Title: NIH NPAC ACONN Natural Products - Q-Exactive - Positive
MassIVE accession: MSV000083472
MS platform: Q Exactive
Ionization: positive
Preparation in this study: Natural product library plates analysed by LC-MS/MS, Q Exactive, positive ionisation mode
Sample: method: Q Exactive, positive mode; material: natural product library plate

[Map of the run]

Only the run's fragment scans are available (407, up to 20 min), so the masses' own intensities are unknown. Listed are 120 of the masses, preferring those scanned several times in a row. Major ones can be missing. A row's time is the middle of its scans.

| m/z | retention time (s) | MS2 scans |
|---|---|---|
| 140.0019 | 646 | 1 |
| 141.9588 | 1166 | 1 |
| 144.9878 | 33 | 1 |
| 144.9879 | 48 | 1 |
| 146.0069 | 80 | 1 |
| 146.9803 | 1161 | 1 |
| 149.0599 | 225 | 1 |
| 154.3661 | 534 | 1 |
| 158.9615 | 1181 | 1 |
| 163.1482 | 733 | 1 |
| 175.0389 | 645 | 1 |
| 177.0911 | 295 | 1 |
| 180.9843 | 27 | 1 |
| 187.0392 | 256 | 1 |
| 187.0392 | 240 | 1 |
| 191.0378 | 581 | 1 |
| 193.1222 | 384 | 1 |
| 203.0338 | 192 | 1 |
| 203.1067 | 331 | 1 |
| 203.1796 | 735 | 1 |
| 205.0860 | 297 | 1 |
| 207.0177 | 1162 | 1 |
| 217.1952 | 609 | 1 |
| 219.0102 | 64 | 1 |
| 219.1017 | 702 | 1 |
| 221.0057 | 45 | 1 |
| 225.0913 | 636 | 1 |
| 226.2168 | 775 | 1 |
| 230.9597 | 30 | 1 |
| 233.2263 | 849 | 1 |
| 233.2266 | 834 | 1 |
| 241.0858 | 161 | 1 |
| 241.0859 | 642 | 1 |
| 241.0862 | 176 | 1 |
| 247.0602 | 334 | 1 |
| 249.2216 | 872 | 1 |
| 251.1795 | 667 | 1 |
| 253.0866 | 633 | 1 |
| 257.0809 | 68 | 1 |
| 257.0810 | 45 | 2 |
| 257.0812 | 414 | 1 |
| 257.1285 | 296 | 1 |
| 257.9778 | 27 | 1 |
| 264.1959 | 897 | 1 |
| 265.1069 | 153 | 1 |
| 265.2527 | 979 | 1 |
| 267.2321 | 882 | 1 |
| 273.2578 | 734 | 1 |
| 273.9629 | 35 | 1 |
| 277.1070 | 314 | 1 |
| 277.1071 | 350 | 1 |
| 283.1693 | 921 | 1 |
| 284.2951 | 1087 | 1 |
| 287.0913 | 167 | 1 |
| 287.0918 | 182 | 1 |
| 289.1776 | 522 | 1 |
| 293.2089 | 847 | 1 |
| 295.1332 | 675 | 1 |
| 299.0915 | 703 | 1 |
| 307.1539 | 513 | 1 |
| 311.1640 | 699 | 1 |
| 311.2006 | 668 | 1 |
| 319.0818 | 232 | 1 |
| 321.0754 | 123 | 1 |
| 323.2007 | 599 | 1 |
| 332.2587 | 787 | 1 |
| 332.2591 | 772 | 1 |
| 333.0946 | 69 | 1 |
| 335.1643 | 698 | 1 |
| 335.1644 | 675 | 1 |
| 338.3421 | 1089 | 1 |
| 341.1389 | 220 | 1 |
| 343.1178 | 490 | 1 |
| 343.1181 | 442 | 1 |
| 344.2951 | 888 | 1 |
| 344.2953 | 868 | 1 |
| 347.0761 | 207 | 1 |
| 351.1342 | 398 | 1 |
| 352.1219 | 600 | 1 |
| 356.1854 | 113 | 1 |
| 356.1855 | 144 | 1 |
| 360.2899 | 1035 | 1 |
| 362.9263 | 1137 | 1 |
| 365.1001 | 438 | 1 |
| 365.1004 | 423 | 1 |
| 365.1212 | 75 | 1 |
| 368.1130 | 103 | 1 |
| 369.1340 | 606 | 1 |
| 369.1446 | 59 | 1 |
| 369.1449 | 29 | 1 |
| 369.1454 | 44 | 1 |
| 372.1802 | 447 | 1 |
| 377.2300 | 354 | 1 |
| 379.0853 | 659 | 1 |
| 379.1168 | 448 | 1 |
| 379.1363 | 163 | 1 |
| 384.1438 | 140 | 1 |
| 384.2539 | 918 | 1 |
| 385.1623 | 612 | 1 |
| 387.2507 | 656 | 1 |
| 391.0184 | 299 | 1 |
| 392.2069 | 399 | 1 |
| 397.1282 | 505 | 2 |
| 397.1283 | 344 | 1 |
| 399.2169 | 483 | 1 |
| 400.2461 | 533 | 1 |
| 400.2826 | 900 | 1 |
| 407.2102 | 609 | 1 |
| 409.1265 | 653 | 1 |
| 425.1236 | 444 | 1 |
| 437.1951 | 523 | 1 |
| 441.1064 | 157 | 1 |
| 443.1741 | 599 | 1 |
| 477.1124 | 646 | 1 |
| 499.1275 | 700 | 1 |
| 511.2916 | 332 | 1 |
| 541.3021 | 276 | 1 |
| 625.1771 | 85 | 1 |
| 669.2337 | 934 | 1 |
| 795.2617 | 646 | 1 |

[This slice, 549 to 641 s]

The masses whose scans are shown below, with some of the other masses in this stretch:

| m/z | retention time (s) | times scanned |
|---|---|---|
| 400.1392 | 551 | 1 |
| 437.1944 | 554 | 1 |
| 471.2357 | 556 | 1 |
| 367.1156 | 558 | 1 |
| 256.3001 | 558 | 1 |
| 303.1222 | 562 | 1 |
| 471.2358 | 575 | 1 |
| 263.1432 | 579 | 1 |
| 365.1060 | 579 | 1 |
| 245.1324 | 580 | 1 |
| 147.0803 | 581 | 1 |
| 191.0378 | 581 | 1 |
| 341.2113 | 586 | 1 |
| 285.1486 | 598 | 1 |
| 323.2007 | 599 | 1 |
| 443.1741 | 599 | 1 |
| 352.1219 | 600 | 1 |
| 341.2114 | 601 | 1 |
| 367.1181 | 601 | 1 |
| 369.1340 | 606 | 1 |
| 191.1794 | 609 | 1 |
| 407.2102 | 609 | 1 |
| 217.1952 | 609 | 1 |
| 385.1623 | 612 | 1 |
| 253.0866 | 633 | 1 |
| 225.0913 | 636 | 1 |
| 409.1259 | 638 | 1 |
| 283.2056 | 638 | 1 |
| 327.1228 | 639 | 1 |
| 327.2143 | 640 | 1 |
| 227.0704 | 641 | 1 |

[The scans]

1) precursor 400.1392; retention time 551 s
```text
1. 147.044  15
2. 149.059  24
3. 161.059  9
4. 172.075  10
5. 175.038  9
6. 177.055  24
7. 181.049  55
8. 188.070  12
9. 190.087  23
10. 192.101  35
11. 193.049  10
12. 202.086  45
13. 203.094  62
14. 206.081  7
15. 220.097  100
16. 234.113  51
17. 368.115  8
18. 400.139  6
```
Ion formula probably C21H22NO7+.
Annotated peaks: 147.044 C9H7O2+; 149.059 C9H9O2+; 161.059 C10H9O2+; 172.075 C11H10NO+; 175.038 C10H7O3+; 177.055 C10H9O3+; 181.049 C9H9O4+; 188.070 C11H10NO2+; 190.087 C11H12NO2+; 192.101 C11H14NO2+; 193.049 C10H9O4+; 202.086 C12H12NO2+ (loss of C9H10O5); 203.094 C12H13NO2+•; 206.081 C11H12NO3+ (loss of C10H10O4); 220.097 C12H14NO3+ (loss of C9H8O4); 234.113 C13H16NO3+ (loss of C8H6O4); 400.139 precursor

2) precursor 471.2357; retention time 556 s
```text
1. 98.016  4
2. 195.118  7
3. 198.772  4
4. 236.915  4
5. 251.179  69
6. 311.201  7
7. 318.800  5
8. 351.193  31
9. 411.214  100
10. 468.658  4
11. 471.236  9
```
C25H36NaO7+; most likely C25H36O7 as [M+Na]+. No structure assigned.
Annotated peaks: 195.118 C15H15+; 251.179 C19H23+; 311.201 C21H27O2+ (loss of C4H9NaO5); 351.193 C21H28NaO3+ (loss of C4H8O4); 411.214 C23H32NaO5+ (loss of C2H4O2); 471.236 precursor

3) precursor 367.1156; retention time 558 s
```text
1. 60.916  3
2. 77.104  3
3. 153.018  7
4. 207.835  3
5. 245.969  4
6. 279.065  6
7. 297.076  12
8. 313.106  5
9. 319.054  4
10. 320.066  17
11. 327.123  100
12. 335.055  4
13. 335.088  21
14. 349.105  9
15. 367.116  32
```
C19H20NaO6+; most likely C19H20O6 as [M+Na]+. No structure assigned.
Annotated peaks: 153.018 C7H5O4+; 279.065 C17H11O4+; 297.076 C17H13O5+; 313.106 C18H17O5+ (loss of CH3NaO); 327.123 C19H19O5+ (loss of HNaO); 335.088 C18H16NaO5+ (loss of CH4O); 349.105 C19H18NaO5+ (loss of H2O); 367.116 precursor

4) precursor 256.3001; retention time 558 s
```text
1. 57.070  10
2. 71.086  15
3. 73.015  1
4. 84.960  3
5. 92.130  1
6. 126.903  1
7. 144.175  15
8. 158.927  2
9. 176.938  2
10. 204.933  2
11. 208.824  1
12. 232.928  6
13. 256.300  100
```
The ion is C17H38N+. Class: Organonitrogen compounds.
Annotated peaks: 57.070 C4H9+ (loss of C13H29N); 71.086 C5H11+ (loss of C12H27N); 144.175 C9H22N+ (loss of C8H16); 256.300 precursor

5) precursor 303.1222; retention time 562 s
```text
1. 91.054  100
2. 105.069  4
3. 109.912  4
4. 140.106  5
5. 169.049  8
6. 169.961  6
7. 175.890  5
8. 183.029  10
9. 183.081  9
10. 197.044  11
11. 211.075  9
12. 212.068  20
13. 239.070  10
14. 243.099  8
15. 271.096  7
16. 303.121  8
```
Ranked ion formulas (unconfirmed): C17H19O5+, score 0.67. Top candidate: [M+H]+ of C17H18O5. If C17H19O5+: assigned ions: 271.096 C16H15O4+, 239.070 C15H11O3+, 211.075 C14H11O2+, 197.044 C9H9O5+, 183.081 C13H11O+, 183.029 C8H7O5+, 169.049 C8H9O4+, 105.069 C8H9+, 91.054 C7H7+. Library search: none.

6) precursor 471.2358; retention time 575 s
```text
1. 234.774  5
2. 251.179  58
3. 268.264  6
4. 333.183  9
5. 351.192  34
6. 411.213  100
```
C25H36NaO7+; most likely C25H36O7 as [M+Na]+. No structure assigned. Class: Steroids and steroid derivatives.
Annotated peaks: 251.179 C19H23+; 333.183 C21H26NaO2+ (loss of C4H10O5); 351.192 C21H28NaO3+ (loss of C4H8O4); 411.213 C23H32NaO5+ (loss of C2H4O2)

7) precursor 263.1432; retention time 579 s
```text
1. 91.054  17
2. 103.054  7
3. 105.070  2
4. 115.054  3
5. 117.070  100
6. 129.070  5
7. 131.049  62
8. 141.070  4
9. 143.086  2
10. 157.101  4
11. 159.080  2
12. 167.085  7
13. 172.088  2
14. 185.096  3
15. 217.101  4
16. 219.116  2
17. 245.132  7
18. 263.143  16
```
The ion is C19H19O+.
Annotated peaks: 91.054 C7H7+ (loss of C12H12O); 103.054 C8H7+ (loss of C11H12O); 117.070 C9H9+ (loss of C10H10O); 129.070 C10H9+ (loss of C9H10O); 131.049 C9H7O+ (loss of C10H12); 141.070 C11H9+ (loss of C8H10O); 157.101 C12H13+ (loss of C7H6O); 167.085 C13H11+ (loss of C6H8O); 245.132 C19H17+ (loss of H2O); 263.143 precursor
Possible structures (probability): O=C(C=Cc1ccccc1)CCC=Cc1ccccc1 as [M+H]+ (in silico): 15%; 5-hydroxy-1,7-diphenylhept-1-en-3-one, O=C(C=Cc1ccccc1)CC(O)CCc1ccccc1 as [M+H-H2O]+: 7%; none of these: 78%

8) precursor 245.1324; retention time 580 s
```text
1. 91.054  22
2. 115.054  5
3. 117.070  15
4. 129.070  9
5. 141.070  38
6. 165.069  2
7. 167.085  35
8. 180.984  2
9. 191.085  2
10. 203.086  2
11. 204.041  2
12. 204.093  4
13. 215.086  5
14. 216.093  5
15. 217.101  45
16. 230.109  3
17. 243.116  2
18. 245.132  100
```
The ion is C19H17+.
Annotated peaks: 91.054 C7H7+ (loss of C12H10); 115.054 C9H7+ (loss of C10H10); 117.070 C9H9+ (loss of C10H8); 129.070 C10H9+ (loss of C9H8); 141.070 C11H9+ (loss of C8H8); 167.085 C13H11+ (loss of C6H6); 191.085 C15H11+ (loss of C4H6); 215.086 C17H11+ (loss of C2H6); 216.093 C17H12+•; 217.101 C17H13+ (loss of C2H4); 245.132 precursor

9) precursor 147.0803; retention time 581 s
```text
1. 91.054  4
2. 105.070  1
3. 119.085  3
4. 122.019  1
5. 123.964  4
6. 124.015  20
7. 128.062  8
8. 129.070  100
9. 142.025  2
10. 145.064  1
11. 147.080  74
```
The ion is C10H11O+.
Annotated peaks: 129.070 C10H9+ (loss of H2O); 147.080 precursor
Possible structures for C10H10O [M+H]+ (probability): 2-Tetralone, O=C1CCc2ccccc2C1: 15%; none of these: 85%

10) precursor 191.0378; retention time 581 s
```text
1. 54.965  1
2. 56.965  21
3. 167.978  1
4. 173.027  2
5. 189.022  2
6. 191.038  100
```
Probably not a sample metabolite as such: calcium adduct ion, CaC9H11O2+.

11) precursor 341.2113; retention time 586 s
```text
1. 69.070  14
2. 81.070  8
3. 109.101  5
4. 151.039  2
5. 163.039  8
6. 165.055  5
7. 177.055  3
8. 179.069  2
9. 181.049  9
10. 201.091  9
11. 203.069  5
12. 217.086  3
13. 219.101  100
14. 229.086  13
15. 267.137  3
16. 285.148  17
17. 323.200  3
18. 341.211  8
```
The ion is C22H29O3+.
Annotated peaks: 69.070 C5H9+; 81.070 C6H9+; 109.101 C8H13+; 163.039 C9H7O3+ (loss of C13H22); 165.055 C9H9O3+ (loss of C13H20); 201.091 C13H13O2+ (loss of C9H16O); 203.069 C12H11O3+ (loss of C10H18); 219.101 C13H15O3+ (loss of C9H14); 229.086 C14H13O3+ (loss of C8H16); 285.148 C18H21O3+ (loss of C4H8); 341.211 precursor

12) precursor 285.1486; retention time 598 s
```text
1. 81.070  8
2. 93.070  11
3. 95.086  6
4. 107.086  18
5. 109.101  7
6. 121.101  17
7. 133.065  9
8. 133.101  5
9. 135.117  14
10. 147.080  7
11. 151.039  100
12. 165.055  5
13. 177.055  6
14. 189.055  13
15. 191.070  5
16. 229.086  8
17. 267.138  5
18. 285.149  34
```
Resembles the [M+H-H2O]+ spectrum of 4-hydroxy-3-[(2E,6E)-4-hydroxy-3,7,11-trimethyldodeca-2,6,10-trienyl]benzoic acid (CC(C)=CCCC(C)=CCC(O)C(C)=CCc1cc(C(=O)O)ccc1O, m/z 341.2111); the precursor differs by -C4H8. Ion formula C18H21O3+. The scaffold is a hypothesis.
Annotated peaks: 81.070 C6H9+; 93.070 C7H9+ (loss of C11H12O3); 95.086 C7H11+ (loss of C11H10O3); 107.086 C8H11+ (loss of C10H10O3); 109.101 C8H13+ (loss of C10H8O3); 121.101 C9H13+ (loss of C9H8O3); 133.065 C9H9O+ (loss of C9H12O2); 133.101 C10H13+ (loss of C8H8O3); 135.117 C10H15+ (loss of C8H6O3); 147.080 C10H11O+ (loss of C8H10O2); 151.039 C8H7O3+ (loss of C10H14); 165.055 C9H9O3+ (loss of C9H12); 177.055 C10H9O3+ (loss of C8H12); 189.055 C11H9O3+ (loss of C7H12); 191.070 C11H11O3+ (loss of C7H10); 229.086 C14H13O3+ (loss of C4H8); 285.149 precursor

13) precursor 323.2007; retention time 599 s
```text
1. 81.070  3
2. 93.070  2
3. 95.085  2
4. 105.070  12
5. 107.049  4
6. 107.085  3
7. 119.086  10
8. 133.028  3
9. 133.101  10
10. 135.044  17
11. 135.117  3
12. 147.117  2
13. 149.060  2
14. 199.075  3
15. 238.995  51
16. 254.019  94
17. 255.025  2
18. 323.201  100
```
Ion formula probably C22H27O2+. Some main peaks are unassigned, so the spectrum may be mixed.

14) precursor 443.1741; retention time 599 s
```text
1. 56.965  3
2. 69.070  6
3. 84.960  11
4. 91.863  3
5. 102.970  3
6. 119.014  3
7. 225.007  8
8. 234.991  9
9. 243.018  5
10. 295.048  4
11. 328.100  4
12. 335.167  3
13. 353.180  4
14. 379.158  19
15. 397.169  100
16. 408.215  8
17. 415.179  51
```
Neutral losses: CO to 415.179, CH2O2 to 397.169, CH2O2 + H2O to 379.158. Fragments with one fitting formula: 69.070 C5H9+. Ranked ion formulas (unconfirmed): C22H27N4O4S+, score 0.10. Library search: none.

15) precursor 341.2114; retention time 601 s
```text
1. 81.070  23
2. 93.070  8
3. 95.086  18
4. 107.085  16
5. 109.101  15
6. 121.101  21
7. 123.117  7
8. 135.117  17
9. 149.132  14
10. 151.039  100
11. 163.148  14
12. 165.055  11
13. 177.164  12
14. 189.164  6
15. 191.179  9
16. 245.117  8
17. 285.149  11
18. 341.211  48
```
Level 2: 4-hydroxy-3-[(2E,6E)-4-hydroxy-3,7,11-trimethyldodeca-2,6,10-trienyl]benzoic acid | C22H30O4 | [M+H-H2O]+ | CC(C)=CCCC(C)=CCC(O)C(C)=CCc1cc(C(=O)O)ccc1O. Class: Lipids and lipid-like molecules > Prenol lipids.
Annotated peaks: 81.070 C6H9+; 93.070 C7H9+; 95.086 C7H11+; 107.085 C8H11+; 109.101 C8H13+; 121.101 C9H13+; 123.117 C9H15+ (*C=C(C)CCC=C(C)C); 135.117 C10H15+; 149.132 C11H17+ (loss of C11H12O3); 151.039 C8H7O3+ (*Cc1cc(C(=O)O)ccc1O); 163.148 C12H19+ (loss of C10H10O3); 165.055 C9H9O3+ (loss of C13H20); 177.164 C13H21+ (loss of C9H8O3); 189.164 C14H21+ (loss of C8H8O3); 191.179 C14H23+ (loss of C8H6O3); 245.117 C15H17O3+ (loss of C7H12); 285.149 C18H21O3+ (loss of C4H8); 341.211 precursor

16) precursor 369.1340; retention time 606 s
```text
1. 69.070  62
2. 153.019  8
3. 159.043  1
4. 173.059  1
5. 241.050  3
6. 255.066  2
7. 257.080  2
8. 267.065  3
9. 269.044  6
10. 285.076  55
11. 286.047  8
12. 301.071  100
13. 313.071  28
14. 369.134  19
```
[M+H]+ of C21H20O6; a weak lead is COc1c(O)cc(-c2coc3cc(O)cc(O)c3c2=O)cc1CC=C(C)C or something close to it.
Annotated peaks: 69.070 C5H9+; 153.019 C7H5O4+; 269.044 C15H9O5+ (loss of C6H12O); 285.076 C16H13O5+ (loss of C5H8O); 301.071 C16H13O6+ (loss of C5H8); 313.071 C17H13O6+ (loss of C4H8); 369.134 precursor

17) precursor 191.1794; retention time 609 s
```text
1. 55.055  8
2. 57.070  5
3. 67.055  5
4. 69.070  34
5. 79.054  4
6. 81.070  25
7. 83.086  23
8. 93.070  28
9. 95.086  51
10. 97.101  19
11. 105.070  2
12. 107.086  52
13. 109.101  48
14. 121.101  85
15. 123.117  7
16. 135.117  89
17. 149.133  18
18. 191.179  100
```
The ion is C14H23+.
Annotated peaks: 55.055 C4H7+ (loss of C10H16); 57.070 C4H9+ (loss of C10H14); 67.055 C5H7+ (loss of C9H16); 69.070 C5H9+ (loss of C9H14); 79.054 C6H7+ (loss of C8H16); 81.070 C6H9+ (loss of C8H14); 83.086 C6H11+ (loss of C8H12); 93.070 C7H9+ (loss of C7H14); 95.086 C7H11+ (loss of C7H12); 97.101 C7H13+ (loss of C7H10); 107.086 C8H11+ (loss of C6H12); 109.101 C8H13+ (loss of C6H10); 121.101 C9H13+ (loss of C5H10); 123.117 C9H15+ (loss of C5H8); 135.117 C10H15+ (loss of C4H8); 149.133 C11H17+ (loss of C3H6); 191.179 precursor

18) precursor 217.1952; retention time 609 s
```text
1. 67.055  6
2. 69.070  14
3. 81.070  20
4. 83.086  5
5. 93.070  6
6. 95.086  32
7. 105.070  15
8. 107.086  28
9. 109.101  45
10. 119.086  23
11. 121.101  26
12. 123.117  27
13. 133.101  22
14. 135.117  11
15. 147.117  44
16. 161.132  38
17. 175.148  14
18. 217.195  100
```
The ion is C16H25+.
Annotated peaks: 67.055 C5H7+ (loss of C11H18); 69.070 C5H9+ (loss of C11H16); 81.070 C6H9+ (loss of C10H16); 83.086 C6H11+ (loss of C10H14); 93.070 C7H9+ (loss of C9H16); 95.086 C7H11+ (loss of C9H14); 105.070 C8H9+ (loss of C8H16); 107.086 C8H11+ (loss of C8H14); 109.101 C8H13+ (loss of C8H12); 119.086 C9H11+ (loss of C7H14); 121.101 C9H13+ (loss of C7H12); 123.117 C9H15+ (loss of C7H10); 133.101 C10H13+ (loss of C6H12); 135.117 C10H15+ (loss of C6H10); 147.117 C11H15+ (loss of C5H10); 161.132 C12H17+ (loss of C4H8); 175.148 C13H19+ (loss of C3H6); 217.195 precursor

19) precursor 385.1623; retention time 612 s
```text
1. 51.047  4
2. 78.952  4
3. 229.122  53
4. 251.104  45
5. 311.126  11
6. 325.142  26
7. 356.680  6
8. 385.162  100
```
C20H26NaO6+; most likely C20H26O6 as [M+Na]+. No structure assigned. Class: Prenol lipids.
Annotated peaks: 229.122 C15H17O2+ (loss of C5H9NaO4); 251.104 C15H16NaO2+ (loss of C5H10O4); 325.142 C18H22NaO4+ (loss of C2H4O2); 385.162 precursor
Possible structures for C20H26O6 [M+Na]+ (probability): CCC(=O)OC1c2c(C)coc2C(=O)C2C(OC(C)=O)CCC(C)C12C (in silico): 17%; none of these: 83%

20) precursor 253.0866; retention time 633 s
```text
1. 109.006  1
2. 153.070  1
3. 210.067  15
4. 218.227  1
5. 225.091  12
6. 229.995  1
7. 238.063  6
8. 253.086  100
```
The ion is C16H13O3+.
Annotated peaks: 153.070 C12H9+ (loss of C4H4O3); 210.067 C14H10O2+•; 225.091 C15H13O2+ (loss of CO); 238.063 C15H10O3+•; 253.086 precursor

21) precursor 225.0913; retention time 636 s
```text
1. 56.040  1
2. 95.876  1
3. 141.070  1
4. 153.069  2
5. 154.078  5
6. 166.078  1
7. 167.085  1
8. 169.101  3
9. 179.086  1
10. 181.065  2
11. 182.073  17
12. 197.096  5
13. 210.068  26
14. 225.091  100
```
The ion is C15H13O2+.
Annotated peaks: 153.069 C12H9+ (loss of C3H4O2); 154.078 C12H10+•; 167.085 C13H11+ (loss of C2H2O2); 169.101 C13H13+ (loss of C2O2); 179.086 C14H11+ (loss of CH2O2); 181.065 C13H9O+ (loss of C2H4O); 182.073 C13H10O+•; 197.096 C14H13O+ (loss of CO); 210.068 C14H10O2+•; 225.091 precursor

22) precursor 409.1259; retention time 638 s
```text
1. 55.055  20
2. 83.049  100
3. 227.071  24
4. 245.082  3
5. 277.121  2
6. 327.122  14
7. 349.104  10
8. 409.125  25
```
C21H22NaO7+; most likely C21H22O7 as [M+Na]+. No structure assigned. Class: Coumarins and derivatives.
Annotated peaks: 55.055 C4H7+; 83.049 C5H7O+; 227.071 C14H11O3+ (loss of C7H11NaO4); 327.122 C19H19O5+ (loss of C2H3NaO2); 349.104 C19H18NaO5+ (loss of C2H4O2); 409.125 precursor
Possible structures for C21H22O7 [M+Na]+ (probability): CC=C(C)C(=O)OC1C(OC(C)=O)c2c(ccc3ccc(=O)oc23)OC1(C)C: 27%; Samidin, CC(=O)OC1c2c(ccc3ccc(=O)oc23)OC(C)(C)C1OC(=O)C=C(C)C: 22%; CC=C(C)C(=O)OC1C(=O)Oc2c(ccc3c2C=CC(C)(C)O3)C1OC(C)=O: 5%; Isosamidin, CC(=O)OC1C(OC(=O)C=C(C)C)c2c(ccc3ccc(=O)oc23)OC1(C)C: 4%; none of these: 42%

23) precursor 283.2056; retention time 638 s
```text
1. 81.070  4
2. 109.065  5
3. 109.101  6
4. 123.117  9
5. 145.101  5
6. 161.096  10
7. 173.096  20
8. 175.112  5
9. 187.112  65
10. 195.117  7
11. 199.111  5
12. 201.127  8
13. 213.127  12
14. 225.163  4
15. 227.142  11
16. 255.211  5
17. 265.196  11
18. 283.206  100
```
The ion is C20H27O+.
Annotated peaks: 81.070 C6H9+; 109.065 C7H9O+ (loss of C13H18); 109.101 C8H13+ (loss of C12H14O); 123.117 C9H15+ (loss of C11H12O); 145.101 C11H13+ (loss of C9H14O); 161.096 C11H13O+ (loss of C9H14); 173.096 C12H13O+ (loss of C8H14); 175.112 C12H15O+ (loss of C8H12); 187.112 C13H15O+ (loss of C7H12); 195.117 C15H15+ (loss of C5H12O); 199.111 C14H15O+ (loss of C6H12); 201.127 C14H17O+ (loss of C6H10); 213.127 C15H17O+ (loss of C5H10); 227.142 C16H19O+ (loss of C4H8); 255.211 C19H27+ (loss of CO); 265.196 C20H25+ (loss of H2O); 283.206 precursor

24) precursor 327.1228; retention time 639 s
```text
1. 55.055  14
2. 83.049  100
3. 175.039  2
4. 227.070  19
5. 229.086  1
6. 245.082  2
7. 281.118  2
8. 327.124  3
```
The ion is C19H19O5+. Class: Coumarins and derivatives.
Annotated peaks: 55.055 C4H7+; 83.049 C5H7O+; 227.070 C14H11O3+ (loss of C5H8O2); 327.124 precursor

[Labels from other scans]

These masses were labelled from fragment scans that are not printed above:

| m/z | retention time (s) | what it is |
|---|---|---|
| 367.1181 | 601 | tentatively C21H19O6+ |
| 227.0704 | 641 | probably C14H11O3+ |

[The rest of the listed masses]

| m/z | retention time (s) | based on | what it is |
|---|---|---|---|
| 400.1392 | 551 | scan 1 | tentatively C21H22NO7+ |
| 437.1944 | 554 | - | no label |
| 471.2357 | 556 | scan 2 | probably C25H36O7 [M+Na]+ |
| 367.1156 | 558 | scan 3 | probably C19H20O6 [M+Na]+ |
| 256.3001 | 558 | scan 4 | C17H38N+ |
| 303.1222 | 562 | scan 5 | no label |
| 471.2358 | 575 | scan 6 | probably C25H36O7 [M+Na]+ |
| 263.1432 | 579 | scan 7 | C19H19O+ |
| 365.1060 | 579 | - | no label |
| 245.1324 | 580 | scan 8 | C19H17+ |
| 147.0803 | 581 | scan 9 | C10H11O+ |
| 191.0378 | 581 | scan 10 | probably a calcium adduct ion |
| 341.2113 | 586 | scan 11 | C22H29O3+ |
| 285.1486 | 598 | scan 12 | C18H21O3+ |
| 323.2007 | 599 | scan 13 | tentatively C22H27O2+ (the spectrum may be mixed) |
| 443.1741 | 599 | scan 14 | no label |
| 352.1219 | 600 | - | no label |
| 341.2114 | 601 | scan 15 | putatively 4-hydroxy-3-[(2E,6E)-4-hydroxy-3,7,11-trimethyldodeca-2,6,10-trienyl]benzoic acid, C22H30O4 [M+H-H2O]+ |
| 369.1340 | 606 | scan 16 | tentatively COc1c(O)cc(-c2coc3cc(O)cc(O)c3c2=O)cc1CC=C(C)C or an isomer, C21H20O6 [M+H]+ |
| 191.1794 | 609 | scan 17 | C14H23+ |
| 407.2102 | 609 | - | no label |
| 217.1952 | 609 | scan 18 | C16H25+ |
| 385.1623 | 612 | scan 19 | probably C20H26O6 [M+Na]+ |
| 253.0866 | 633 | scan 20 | C16H13O3+ |
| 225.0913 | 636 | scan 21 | C15H13O2+ |
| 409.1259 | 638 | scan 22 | probably C21H22O7 [M+Na]+ |
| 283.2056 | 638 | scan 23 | C20H27O+ |
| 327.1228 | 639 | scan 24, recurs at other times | C19H19O5+ (perhaps background, or a peak's tail) |
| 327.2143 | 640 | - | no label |